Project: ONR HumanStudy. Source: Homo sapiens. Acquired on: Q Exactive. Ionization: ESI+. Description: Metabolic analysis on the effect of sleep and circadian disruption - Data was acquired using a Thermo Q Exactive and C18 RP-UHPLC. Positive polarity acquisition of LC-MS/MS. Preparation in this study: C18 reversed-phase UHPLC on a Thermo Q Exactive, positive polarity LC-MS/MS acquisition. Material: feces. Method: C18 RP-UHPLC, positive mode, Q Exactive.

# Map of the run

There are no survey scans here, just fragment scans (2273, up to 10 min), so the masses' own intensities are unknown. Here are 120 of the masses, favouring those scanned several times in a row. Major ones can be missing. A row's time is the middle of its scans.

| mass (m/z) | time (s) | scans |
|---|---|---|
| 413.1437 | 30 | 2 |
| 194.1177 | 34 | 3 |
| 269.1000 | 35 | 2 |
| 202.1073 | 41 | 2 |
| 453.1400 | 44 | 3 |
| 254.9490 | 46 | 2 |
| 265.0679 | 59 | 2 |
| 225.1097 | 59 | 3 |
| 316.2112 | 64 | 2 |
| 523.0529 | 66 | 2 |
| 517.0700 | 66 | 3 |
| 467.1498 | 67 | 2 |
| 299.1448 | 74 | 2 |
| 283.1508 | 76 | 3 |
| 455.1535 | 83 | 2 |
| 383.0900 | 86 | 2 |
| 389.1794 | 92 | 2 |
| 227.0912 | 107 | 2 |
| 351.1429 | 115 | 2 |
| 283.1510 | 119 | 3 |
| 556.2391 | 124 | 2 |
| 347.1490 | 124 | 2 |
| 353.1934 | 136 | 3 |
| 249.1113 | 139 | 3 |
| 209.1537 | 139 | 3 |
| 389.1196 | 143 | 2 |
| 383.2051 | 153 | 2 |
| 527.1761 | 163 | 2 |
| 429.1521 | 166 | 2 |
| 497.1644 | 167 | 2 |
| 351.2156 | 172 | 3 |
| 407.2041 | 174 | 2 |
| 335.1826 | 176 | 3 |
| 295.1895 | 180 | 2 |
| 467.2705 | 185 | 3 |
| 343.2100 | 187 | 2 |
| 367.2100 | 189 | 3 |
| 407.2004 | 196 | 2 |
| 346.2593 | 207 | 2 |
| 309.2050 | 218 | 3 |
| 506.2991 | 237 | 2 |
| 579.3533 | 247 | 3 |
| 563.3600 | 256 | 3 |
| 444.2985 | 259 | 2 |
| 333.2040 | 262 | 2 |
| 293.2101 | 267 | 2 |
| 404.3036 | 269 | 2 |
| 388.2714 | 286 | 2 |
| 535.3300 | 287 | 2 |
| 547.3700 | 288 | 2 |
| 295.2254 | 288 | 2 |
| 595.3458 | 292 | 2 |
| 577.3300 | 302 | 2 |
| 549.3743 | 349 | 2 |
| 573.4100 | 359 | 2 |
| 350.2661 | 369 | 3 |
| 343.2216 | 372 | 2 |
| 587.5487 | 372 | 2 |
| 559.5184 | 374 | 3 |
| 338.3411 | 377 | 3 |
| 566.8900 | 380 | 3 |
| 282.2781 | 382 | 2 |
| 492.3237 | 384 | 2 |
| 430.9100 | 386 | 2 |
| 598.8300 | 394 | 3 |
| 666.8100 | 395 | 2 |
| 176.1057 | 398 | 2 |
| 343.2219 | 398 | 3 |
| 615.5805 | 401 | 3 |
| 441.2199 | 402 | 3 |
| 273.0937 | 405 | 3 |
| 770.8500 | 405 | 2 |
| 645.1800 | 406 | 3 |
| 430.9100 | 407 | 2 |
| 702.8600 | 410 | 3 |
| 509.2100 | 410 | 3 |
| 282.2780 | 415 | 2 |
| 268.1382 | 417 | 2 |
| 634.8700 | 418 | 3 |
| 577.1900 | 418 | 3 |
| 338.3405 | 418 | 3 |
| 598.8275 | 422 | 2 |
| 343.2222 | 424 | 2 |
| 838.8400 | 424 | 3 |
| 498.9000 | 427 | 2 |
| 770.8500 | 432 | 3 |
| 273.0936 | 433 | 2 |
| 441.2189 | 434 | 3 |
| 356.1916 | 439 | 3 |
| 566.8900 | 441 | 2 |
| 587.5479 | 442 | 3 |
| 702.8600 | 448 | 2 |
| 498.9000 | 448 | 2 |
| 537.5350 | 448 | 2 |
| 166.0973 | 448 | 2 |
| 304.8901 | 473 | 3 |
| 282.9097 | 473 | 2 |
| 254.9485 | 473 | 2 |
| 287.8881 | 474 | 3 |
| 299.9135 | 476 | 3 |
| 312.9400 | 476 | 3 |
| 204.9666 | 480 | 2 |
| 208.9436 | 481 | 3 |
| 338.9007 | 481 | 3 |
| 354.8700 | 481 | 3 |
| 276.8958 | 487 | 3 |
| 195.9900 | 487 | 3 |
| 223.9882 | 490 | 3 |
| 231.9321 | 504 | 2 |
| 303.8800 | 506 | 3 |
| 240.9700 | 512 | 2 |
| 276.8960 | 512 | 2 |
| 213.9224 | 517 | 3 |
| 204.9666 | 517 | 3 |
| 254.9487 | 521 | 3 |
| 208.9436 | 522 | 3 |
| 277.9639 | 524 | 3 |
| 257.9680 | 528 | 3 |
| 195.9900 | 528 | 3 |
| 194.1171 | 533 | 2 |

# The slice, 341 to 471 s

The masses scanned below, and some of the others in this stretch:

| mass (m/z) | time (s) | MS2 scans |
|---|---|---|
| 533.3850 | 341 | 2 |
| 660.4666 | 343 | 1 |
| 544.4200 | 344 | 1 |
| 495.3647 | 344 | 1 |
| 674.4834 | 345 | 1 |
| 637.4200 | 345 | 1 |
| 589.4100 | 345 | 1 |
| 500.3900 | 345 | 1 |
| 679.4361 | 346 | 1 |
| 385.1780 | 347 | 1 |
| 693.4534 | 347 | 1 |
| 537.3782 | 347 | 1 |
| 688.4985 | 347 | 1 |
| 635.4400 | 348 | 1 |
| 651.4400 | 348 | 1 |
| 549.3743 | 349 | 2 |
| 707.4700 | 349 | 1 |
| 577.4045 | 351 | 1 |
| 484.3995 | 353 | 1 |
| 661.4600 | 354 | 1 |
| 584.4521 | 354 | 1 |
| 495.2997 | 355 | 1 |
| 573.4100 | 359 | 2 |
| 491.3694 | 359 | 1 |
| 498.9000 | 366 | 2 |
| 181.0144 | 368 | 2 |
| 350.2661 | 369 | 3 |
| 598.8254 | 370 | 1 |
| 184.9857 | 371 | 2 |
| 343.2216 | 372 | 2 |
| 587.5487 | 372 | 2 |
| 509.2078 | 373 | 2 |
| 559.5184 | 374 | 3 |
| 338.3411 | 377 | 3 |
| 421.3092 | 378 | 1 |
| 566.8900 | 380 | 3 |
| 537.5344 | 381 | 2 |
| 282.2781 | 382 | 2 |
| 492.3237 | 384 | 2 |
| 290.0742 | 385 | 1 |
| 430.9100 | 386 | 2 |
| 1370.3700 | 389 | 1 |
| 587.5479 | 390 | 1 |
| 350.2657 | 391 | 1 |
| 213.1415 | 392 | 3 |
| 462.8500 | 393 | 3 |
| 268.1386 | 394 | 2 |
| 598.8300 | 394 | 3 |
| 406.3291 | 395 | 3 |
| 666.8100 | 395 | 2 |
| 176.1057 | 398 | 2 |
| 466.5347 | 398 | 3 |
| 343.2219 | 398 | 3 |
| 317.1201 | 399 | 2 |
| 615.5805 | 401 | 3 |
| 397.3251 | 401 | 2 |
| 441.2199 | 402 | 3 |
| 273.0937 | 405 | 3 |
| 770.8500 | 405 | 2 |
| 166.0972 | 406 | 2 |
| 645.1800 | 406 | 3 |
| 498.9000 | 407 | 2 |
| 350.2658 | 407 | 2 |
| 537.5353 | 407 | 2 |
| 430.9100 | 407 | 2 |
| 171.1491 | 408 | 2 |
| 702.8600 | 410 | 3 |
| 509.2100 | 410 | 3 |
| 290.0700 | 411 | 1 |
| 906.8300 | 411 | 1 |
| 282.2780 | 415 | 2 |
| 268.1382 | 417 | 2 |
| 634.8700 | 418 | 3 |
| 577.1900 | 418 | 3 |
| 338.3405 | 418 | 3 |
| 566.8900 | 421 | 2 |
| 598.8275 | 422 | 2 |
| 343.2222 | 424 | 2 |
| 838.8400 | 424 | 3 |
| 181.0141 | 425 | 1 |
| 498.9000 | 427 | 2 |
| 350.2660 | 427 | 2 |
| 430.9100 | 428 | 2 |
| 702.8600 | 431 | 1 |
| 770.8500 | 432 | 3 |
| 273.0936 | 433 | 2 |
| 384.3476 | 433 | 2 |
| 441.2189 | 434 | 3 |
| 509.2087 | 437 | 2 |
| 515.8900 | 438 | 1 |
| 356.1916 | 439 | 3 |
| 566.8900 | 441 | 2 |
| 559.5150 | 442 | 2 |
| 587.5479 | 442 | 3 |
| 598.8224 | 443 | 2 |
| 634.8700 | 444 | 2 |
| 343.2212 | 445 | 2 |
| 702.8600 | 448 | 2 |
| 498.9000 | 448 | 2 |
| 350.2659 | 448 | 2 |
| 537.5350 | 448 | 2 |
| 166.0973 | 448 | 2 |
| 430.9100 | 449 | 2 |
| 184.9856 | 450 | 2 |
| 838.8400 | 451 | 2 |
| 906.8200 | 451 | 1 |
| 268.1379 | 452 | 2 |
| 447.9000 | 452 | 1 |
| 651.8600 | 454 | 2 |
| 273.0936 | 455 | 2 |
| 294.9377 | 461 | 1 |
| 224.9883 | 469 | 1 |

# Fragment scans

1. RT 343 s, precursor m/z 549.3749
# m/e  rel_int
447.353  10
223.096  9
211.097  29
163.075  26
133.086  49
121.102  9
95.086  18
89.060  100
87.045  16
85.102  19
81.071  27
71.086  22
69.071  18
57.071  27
Tentative composition C30H54NaO7+.
Peak formulas, by exact mass:
  57.071 C4H9+
  69.071 C5H9+
  71.086 C5H11+
  81.071 C6H9+
  85.102 C6H13+
  87.045 C4H7O2+
  95.086 C7H11+
  121.102 C9H13+
  163.075 C10H11O2+
  211.097 C11H15O4+
  223.096 C12H15O4+

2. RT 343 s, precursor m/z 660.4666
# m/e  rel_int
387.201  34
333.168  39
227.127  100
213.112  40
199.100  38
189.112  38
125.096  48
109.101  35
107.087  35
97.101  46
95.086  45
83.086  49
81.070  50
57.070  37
Ion formula C35H66NO10+; adduct and structure open. Confidence 1.00. Likely class: Glycerolipids.
Peak formulas, by exact mass:
  57.070 C4H9+
  81.070 C6H9+
  83.086 C6H11+
  95.086 C7H11+
  97.101 C7H13+
  107.087 C8H11+
  109.101 C8H13+
  189.112 C9H17O4+
  213.112 C11H17O4+
  227.127 C12H19O4+
  333.168 C19H25O5+
  387.201 C19H31O8+

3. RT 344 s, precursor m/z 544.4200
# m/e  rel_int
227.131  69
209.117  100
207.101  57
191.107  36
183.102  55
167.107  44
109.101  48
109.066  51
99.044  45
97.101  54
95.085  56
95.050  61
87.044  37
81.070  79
Ion formula C30H58NO7+; adduct and structure open. Confidence 0.95.
Peak formulas, by exact mass:
  81.070 C6H9+
  87.044 C4H7O2+
  95.050 C6H7O+
  95.085 C7H11+
  97.101 C7H13+
  99.044 C5H7O2+
  109.066 C7H9O+
  109.101 C8H13+
  167.107 C10H15O2+
  183.102 C10H15O3+
  191.107 C12H15O2+
  207.101 C12H15O3+
  209.117 C12H17O3+

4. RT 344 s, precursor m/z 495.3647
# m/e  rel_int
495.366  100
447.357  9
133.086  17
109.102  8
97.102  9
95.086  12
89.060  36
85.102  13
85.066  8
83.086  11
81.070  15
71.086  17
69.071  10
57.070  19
By mass alone: 109.102 C8H13+, 97.102 C7H13+, 95.086 C7H11+, 89.060 C4H9O2+, 85.102 C6H13+, 83.086 C6H11+, 81.070 C6H9+, 71.086 C5H11+, 69.071 C5H9+, 57.070 C4H9+. Commonly read as 89.060 (polyethylene glycol unit), though other structures fit. Candidate ion formulas, none certain: C29H51O6+ 0.33.

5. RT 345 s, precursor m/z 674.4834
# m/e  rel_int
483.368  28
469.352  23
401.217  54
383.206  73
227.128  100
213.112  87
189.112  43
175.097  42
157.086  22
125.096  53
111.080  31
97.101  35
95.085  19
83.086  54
Tentative composition C36H68NO10+.
Peak formulas, by exact mass:
  83.086 C6H11+
  95.085 C7H11+
  97.101 C7H13+
  111.080 C7H11O+
  157.086 C8H13O3+
  175.097 C8H15O4+
  189.112 C9H17O4+
  213.112 C11H17O4+
  227.128 C12H19O4+
  401.217 C20H33O8+
  469.352 C27H49O6+
  483.368 C28H51O6+

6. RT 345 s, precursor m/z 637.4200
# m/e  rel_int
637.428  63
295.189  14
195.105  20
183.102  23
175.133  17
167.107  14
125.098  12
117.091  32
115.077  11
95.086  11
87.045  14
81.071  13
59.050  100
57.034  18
By mass alone: 115.077 C6H11O2+, 95.086 C7H11+, 87.045 C4H7O2+, 81.071 C6H9+, 59.050 C3H7O+, 57.034 C3H5O+.

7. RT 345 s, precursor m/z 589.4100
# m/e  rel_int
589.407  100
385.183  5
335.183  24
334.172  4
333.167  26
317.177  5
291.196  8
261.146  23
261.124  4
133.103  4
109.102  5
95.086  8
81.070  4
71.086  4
Tentative composition C33H58NaO7+. A better scan would help confirm this. Confidence 0.67.
Peak formulas, by exact mass:
  71.086 C5H11+
  81.070 C6H9+
  95.086 C7H11+
  109.102 C8H13+
  261.146 C14H22NaO3+
  291.196 C18H27O3+
  317.177 C19H25O4+
  333.167 C17H26NaO5+
  589.407 precursor

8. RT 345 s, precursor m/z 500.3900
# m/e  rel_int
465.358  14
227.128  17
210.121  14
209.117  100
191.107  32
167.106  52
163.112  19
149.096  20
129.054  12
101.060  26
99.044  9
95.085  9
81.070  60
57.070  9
Tentative composition C28H54NO6+. A better scan would help confirm this. Confidence 0.74.
Peak formulas, by exact mass:
  57.070 C4H9+
  81.070 C6H9+
  95.085 C7H11+
  99.044 C5H7O2+
  101.060 C5H9O2+
  129.054 C6H9O3+
  149.096 C10H13O+
  163.112 C11H15O+
  167.106 C10H15O2+
  191.107 C12H15O2+
  209.117 C12H17O3+
  227.128 C12H19O4+
  465.358 C28H49O5+ (H2O + NH3 lost)

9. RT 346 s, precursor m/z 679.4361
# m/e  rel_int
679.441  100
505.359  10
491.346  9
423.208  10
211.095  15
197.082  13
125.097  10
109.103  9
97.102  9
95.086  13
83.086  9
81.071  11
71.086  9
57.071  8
Tentative composition C36H64NaO10+. Confidence 0.61.
Peak formulas, by exact mass:
  57.071 C4H9+
  71.086 C5H11+
  81.071 C6H9+
  83.086 C6H11+
  95.086 C7H11+
  97.102 C7H13+
  109.103 C8H13+
  197.082 C10H13O4+
  679.441 precursor

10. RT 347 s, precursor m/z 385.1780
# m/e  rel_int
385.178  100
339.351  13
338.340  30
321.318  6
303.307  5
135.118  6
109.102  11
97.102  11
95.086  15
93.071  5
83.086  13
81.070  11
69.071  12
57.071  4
By mass alone: 135.118 C10H15+, 109.102 C8H13+, 97.102 C7H13+, 95.086 C7H11+, 93.071 C7H9+, 83.086 C6H11+, 81.070 C6H9+, 69.071 C5H9+, 57.071 C4H9+.

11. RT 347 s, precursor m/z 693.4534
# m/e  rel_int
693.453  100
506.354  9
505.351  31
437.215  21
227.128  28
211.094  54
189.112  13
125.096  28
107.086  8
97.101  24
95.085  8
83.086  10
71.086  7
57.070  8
Tentative composition C37H66NaO10+.
Peak formulas, by exact mass:
  57.070 C4H9+
  71.086 C5H11+
  83.086 C6H11+
  95.085 C7H11+
  97.101 C7H13+
  107.086 C8H11+
  189.112 C9H17O4+
  211.094 C9H16NaO4+
  227.128 C12H19O4+
  437.215 C21H34NaO8+
  693.453 precursor

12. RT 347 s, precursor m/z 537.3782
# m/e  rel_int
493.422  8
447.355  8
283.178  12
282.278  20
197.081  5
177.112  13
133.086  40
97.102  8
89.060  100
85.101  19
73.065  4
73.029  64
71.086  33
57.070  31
By mass alone: 97.102 C7H13+, 89.060 C4H9O2+, 85.101 C6H13+, 73.029 C3H5O2+, 71.086 C5H11+, 57.070 C4H9+. Commonly read as 89.060 (polyethylene glycol unit), though other structures fit.

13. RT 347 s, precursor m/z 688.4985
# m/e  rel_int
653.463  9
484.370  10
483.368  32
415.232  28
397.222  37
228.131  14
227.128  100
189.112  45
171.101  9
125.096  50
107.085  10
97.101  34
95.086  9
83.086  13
Tentative composition C37H70NO10+.
Peak formulas, by exact mass:
  83.086 C6H11+
  95.086 C7H11+
  97.101 C7H13+
  107.085 C8H11+
  171.101 C9H15O3+
  189.112 C9H17O4+
  227.128 C12H19O4+
  415.232 C21H35O8+
  483.368 C28H51O6+
  653.463 C37H65O9+ (H2O + NH3 lost)

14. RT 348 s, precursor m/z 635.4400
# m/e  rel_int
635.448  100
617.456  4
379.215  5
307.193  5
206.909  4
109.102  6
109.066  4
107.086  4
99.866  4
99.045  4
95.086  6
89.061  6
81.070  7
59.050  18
By mass alone: 109.102 C8H13+, 107.086 C8H11+, 95.086 C7H11+, 89.061 C4H9O2+, 81.070 C6H9+, 59.050 C3H7O+. Commonly read as 89.061 (polyethylene glycol unit), though other structures fit.

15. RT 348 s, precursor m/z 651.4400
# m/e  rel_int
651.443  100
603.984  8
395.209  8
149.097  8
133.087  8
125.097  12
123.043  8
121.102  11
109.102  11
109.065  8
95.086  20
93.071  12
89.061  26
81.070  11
Tentative composition C35H64NaO9+.
Peak formulas, by exact mass:
  81.070 C6H9+
  93.071 C7H9+
  95.086 C7H11+
  109.065 C7H9O+
  109.102 C8H13+
  121.102 C9H13+
  149.097 C10H13O+
  651.443 precursor

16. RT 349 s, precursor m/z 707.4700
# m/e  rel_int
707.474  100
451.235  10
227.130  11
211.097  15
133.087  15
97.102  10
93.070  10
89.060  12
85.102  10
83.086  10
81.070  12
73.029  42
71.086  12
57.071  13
Tentative composition C35H72KO11+. This ion alone may not settle the call. Confidence 0.59.
Peak formulas, by exact mass:
  57.071 C4H9+
  71.086 C5H11+
  73.029 C3H5O2+
  81.070 C6H9+
  83.086 C6H11+
  85.102 C6H13+
  89.060 C4H9O2+
  93.070 C7H9+
  97.102 C7H13+
  133.087 C6H13O3+
  211.097 C11H15O4+
  451.235 C19H40KO9+
  707.474 precursor

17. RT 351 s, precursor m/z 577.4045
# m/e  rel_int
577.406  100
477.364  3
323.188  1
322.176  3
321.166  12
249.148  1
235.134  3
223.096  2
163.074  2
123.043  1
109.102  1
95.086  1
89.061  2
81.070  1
C32H58NaO7+; most likely C32H58O7 as [M+Na]+. No structure assigned. Confidence 0.94.
Peak formulas, by exact mass:
  81.070 C6H9+
  95.086 C7H11+
  109.102 C8H13+
  235.134 C14H19O3+
  321.166 C16H26NaO5+
  323.188 C18H27O5+
  577.406 precursor

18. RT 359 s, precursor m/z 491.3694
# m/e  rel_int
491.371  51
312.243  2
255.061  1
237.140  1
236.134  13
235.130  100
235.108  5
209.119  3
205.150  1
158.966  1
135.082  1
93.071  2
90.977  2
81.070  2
C28H52NaO5+; most likely C28H52O5 as [M+Na]+. No structure assigned. Confidence 0.98.
Peak formulas, by exact mass:
  235.130 C12H20NaO3+
  491.371 precursor

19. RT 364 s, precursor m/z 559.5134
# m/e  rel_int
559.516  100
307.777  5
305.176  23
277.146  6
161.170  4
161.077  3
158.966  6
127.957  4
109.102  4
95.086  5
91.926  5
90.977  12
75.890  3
By mass alone: 109.102 C8H13+, 95.086 C7H11+.

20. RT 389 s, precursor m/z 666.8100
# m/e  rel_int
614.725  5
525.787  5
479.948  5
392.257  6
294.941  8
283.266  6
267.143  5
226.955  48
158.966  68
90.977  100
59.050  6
Likely inorganic or metal-containing ion. Confidence 0.80.

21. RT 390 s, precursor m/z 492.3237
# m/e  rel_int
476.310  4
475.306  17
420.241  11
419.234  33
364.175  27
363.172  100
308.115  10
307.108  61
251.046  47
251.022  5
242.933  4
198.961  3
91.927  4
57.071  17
[M+NH4]+ of C28H43O4P; best candidate, uncertain: bis(2,4-ditert-butylphenyl) hydrogen phosphate, CC(C)(C)c1ccc(OP(=O)(O)Oc2ccc(C(C)(C)C)cc2C(C)(C)C)c(C(C)(C)C)c1. Confidence 0.63. Likely class: Organic phosphoric acids and derivatives.
Peak formulas, by exact mass:
  57.071 C4H9+
  251.046 C12H12O4P+
  307.108 C16H20O4P+
  363.172 C20H28O4P+
  419.234 C24H36O4P+ (C4H11N lost)
Candidates for C28H43O4P [M+NH4]+, with the chance of each:
  0.63 bis(2,4-ditert-butylphenyl) hydrogen phosphate, CC(C)(C)c1ccc(OP(=O)(O)Oc2ccc(C(C)(C)C)cc2C(C)(C)C)c(C(C)(C)C)c1
  0.04 bis(2,6-ditert-butylphenyl) hydrogen phosphate, CC(C)(C)c1cccc(C(C)(C)C)c1OP(=O)(O)Oc1c(C(C)(C)C)cccc1C(C)(C)C
  0.03 bis(3,5-ditert-butylphenyl) hydrogen phosphate, CC(C)(C)c1cc(OP(=O)(O)Oc2cc(C(C)(C)C)cc(C(C)(C)C)c2)cc(C(C)(C)C)c1
  0.30 not listed

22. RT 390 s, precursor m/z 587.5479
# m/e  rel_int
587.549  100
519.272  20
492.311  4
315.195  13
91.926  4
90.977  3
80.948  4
Ion formula C36H72N2NaO2+; adduct and structure open. This ion alone may not settle the call.

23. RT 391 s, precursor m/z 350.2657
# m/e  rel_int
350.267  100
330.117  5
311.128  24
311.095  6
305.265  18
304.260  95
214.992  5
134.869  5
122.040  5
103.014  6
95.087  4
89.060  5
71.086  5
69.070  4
Tentative composition C21H36NO3+. A better scan would help confirm this.

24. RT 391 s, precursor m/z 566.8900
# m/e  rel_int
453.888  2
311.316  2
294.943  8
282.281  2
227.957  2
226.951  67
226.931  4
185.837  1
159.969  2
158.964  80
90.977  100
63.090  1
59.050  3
Likely salt cluster ion. Confidence 0.80.

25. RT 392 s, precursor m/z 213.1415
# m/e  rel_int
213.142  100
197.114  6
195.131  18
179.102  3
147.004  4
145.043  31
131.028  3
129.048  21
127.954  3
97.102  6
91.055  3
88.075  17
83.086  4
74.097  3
Losses from the precursor: H2O to 195.131. By mass alone: 97.102 C7H13+, 91.055 C7H7+, 83.086 C6H11+, 74.097 C4H12N+.

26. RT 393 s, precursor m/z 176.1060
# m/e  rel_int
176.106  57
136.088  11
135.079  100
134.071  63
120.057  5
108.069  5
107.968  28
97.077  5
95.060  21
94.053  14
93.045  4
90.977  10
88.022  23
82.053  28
Ion formula C9H15NNaO+; adduct and structure open. This ion alone may not settle the call. Confidence 0.92.

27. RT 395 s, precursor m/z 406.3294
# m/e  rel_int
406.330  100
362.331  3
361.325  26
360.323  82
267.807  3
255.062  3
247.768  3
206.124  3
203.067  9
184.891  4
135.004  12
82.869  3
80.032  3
Tentative composition C23H45NNaO3+. This ion alone may not settle the call. Confidence 0.72.
Peak formulas, by exact mass:
  360.323 C22H43NNaO+ (CH2O2 lost)
  406.330 precursor

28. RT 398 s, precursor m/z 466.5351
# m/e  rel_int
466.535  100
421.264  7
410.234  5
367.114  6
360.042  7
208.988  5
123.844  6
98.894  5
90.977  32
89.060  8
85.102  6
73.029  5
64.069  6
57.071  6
Tentative composition C32H68N+. A better scan would help confirm this.

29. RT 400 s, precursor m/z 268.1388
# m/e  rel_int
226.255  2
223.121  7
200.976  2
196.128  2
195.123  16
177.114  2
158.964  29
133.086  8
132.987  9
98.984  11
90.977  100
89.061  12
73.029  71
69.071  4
By mass alone: 89.061 C4H9O2+, 73.029 C3H5O2+.

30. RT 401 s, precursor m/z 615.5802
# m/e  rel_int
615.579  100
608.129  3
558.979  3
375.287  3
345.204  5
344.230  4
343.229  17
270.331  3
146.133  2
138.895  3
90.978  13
Ion formula C38H76N2NaO2+; adduct and structure open. This ion alone may not settle the call.

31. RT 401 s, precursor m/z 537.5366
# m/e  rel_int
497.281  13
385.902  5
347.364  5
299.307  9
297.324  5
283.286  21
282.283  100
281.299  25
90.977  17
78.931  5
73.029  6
Tentative composition C34H69N2O2+. A better scan would help confirm this. Much of the strong signal is not assigned to this ion.

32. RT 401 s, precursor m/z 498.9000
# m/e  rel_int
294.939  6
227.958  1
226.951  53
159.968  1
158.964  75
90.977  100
Likely salt cluster ion. Confidence 0.96.

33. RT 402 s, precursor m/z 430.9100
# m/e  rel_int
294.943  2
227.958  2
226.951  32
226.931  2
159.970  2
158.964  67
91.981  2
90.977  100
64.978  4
Likely salt cluster ion. Confidence 0.80.

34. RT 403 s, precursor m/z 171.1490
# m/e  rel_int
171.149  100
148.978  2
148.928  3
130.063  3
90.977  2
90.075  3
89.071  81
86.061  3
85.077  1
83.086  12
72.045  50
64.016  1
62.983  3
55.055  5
C9H19N2O+; most likely C9H18N2O as [M+H]+. No structure assigned. Confidence 0.89.
Peak formulas, by exact mass:
  55.055 C4H7+
  72.045 C3H6NO+ (C6H13N lost)
  83.086 C6H11+ (C3H8N2O lost)
  89.071 C3H9N2O+ (C6H10 lost)
  171.149 precursor
Candidates for C9H18N2O [M+H]+, with the chance of each:
  0.28 3-Cyclohexyl-1,1-dimethylurea, CN(C)C(=O)NC1CCCCC1
  0.72 not listed

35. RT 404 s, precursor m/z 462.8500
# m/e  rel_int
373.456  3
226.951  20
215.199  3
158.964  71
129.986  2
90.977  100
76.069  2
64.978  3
Likely salt cluster ion: C4H8O10Cl2Na6K+. Confidence 0.87.

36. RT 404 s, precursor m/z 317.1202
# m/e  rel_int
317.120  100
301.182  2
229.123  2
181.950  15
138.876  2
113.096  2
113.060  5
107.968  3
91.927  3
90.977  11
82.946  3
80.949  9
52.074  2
Tentative composition C12H22NaO8+. This ion alone may not settle the call.

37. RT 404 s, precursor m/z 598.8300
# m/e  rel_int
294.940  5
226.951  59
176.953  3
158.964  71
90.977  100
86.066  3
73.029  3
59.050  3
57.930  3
Likely inorganic or metal-containing ion. Confidence 0.80.

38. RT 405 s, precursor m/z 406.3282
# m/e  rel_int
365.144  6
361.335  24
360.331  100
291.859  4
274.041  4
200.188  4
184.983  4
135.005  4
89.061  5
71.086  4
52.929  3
Tentative composition C25H44NO3+. A better scan would help confirm this.

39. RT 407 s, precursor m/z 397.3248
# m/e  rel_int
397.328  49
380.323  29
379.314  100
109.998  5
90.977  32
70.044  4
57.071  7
Losses from the precursor: H2O to 379.314. By mass alone: 57.071 C4H9+.

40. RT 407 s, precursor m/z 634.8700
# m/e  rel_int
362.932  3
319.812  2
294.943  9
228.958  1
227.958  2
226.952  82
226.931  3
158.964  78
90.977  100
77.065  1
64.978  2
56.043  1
Likely inorganic or metal-containing ion. Confidence 0.80.

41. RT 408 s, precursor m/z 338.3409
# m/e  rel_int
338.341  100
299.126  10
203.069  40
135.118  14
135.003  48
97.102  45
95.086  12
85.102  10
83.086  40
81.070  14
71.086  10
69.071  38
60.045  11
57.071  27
C22H44NO+; most likely C22H43NO as [M+H]+. No structure assigned. Confidence 0.75.
Peak formulas, by exact mass:
  57.071 C4H9+
  60.045 C2H6NO+
  69.071 C5H9+
  71.086 C5H11+
  81.070 C6H9+
  83.086 C6H11+
  85.102 C6H13+
  95.086 C7H11+
  97.102 C7H13+
  135.118 C10H15+
  338.341 precursor

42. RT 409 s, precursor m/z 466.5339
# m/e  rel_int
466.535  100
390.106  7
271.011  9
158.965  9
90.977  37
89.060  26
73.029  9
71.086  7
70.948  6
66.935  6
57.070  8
Tentative composition C32H68N+. A better scan would help confirm this.

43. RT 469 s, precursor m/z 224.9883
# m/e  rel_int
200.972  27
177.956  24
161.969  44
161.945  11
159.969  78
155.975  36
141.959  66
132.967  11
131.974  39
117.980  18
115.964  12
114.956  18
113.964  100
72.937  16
Likely inorganic or metal-containing ion. Confidence 0.80.

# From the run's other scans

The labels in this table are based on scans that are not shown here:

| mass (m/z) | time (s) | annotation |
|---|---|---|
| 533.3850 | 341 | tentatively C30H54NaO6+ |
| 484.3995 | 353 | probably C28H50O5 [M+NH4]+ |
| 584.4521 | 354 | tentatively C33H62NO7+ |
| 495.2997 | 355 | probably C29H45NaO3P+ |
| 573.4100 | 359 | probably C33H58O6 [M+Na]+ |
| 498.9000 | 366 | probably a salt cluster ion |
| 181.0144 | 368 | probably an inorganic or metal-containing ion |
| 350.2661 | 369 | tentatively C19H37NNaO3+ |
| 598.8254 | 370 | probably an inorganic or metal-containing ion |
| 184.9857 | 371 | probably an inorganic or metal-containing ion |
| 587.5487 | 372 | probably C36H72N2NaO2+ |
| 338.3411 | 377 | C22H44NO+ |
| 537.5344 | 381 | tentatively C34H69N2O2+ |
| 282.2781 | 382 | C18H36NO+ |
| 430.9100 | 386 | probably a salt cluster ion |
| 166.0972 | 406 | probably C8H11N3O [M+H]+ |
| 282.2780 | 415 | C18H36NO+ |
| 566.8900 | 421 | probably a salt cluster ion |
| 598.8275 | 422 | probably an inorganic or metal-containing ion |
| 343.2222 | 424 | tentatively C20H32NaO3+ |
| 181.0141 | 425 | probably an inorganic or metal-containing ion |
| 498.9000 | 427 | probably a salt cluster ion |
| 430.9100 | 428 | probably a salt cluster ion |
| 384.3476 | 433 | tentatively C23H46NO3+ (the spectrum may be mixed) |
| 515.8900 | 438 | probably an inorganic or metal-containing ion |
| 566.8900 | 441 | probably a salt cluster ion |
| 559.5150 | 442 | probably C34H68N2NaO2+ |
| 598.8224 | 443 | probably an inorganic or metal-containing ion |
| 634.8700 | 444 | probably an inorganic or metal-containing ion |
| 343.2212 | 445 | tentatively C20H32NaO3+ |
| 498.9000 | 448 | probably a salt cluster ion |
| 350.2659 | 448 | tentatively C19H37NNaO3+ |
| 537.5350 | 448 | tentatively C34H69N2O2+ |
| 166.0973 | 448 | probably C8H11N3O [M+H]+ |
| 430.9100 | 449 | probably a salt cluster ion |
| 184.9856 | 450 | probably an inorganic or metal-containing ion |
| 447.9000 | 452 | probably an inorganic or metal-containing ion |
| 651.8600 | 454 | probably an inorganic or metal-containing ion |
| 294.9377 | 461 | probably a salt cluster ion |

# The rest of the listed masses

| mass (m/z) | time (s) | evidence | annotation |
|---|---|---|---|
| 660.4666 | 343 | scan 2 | C35H66NO10+ |
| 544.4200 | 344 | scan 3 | C30H58NO7+ |
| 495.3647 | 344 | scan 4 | unassigned |
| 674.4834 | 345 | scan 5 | tentatively C36H68NO10+ |
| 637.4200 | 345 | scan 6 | unassigned |
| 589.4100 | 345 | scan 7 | tentatively C33H58NaO7+ |
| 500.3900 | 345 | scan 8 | tentatively C28H54NO6+ |
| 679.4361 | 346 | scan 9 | tentatively C36H64NaO10+ |
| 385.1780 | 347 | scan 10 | unassigned |
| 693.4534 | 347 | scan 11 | tentatively C37H66NaO10+ |
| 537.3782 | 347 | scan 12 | unassigned |
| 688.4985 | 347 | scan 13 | tentatively C37H70NO10+ |
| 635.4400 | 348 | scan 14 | unassigned |
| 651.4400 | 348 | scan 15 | tentatively C35H64NaO9+ |
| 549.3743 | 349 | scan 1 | tentatively C30H54NaO7+ |
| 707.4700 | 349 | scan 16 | tentatively C35H72KO11+ |
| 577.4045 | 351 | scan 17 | probably C32H58O7 [M+Na]+ |
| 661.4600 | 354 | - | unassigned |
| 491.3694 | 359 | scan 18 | probably C28H52O5 [M+Na]+ |
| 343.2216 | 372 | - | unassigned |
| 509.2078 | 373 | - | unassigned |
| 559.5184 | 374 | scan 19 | unassigned |
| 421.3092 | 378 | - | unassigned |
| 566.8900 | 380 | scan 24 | probably a salt cluster ion |
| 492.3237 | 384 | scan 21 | tentatively bis(2,4-ditert-butylphenyl) hydrogen phosphate, C28H43O4P [M+NH4]+, usually a lab contaminant |
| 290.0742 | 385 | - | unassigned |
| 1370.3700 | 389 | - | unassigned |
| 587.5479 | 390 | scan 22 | probably C36H72N2NaO2+ |
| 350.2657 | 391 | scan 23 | tentatively C21H36NO3+ |
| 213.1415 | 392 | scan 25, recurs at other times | unassigned (perhaps background, or a peak's tail) |
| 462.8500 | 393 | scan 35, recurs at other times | probably a salt cluster ion (perhaps background, or a peak's tail) |
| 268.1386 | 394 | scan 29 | unassigned |
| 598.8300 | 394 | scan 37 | probably an inorganic or metal-containing ion |
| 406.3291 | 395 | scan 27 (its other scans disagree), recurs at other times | tentatively C23H45NNaO3+ (perhaps background, or a peak's tail) |
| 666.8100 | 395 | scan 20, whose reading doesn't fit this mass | unassigned |
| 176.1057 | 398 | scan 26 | probably C9H15NNaO+ |
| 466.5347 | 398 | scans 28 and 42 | tentatively C32H68N+ |
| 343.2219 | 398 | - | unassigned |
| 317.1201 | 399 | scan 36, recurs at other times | tentatively C12H22NaO8+ (perhaps background, or a peak's tail) |
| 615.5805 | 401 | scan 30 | probably C38H76N2NaO2+ |
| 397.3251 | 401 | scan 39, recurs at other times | unassigned (perhaps background, or a peak's tail) |
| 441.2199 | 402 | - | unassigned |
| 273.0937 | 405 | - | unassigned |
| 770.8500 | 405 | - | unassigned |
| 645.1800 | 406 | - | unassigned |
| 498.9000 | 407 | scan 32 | probably a salt cluster ion |
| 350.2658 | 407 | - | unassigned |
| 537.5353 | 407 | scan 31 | tentatively C34H69N2O2+ (the spectrum may be mixed) |
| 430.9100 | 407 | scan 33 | probably a salt cluster ion |
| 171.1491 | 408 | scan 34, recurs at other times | probably C9H18N2O [M+H]+ (perhaps background, or a peak's tail) |
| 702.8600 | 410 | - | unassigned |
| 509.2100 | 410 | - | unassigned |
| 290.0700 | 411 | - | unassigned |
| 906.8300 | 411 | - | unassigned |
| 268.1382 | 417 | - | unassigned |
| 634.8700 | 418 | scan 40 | probably an inorganic or metal-containing ion |
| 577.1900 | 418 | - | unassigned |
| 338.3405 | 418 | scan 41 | probably C22H43NO [M+H]+ |
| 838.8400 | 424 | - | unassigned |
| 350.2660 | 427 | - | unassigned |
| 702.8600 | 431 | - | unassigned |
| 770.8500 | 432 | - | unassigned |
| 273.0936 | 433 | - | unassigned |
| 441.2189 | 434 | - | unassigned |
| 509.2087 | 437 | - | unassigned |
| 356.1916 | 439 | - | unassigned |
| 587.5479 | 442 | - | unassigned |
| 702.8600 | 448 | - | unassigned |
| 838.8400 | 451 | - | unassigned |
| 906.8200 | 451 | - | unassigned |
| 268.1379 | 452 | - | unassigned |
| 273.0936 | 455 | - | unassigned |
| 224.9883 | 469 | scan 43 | probably an inorganic or metal-containing ion |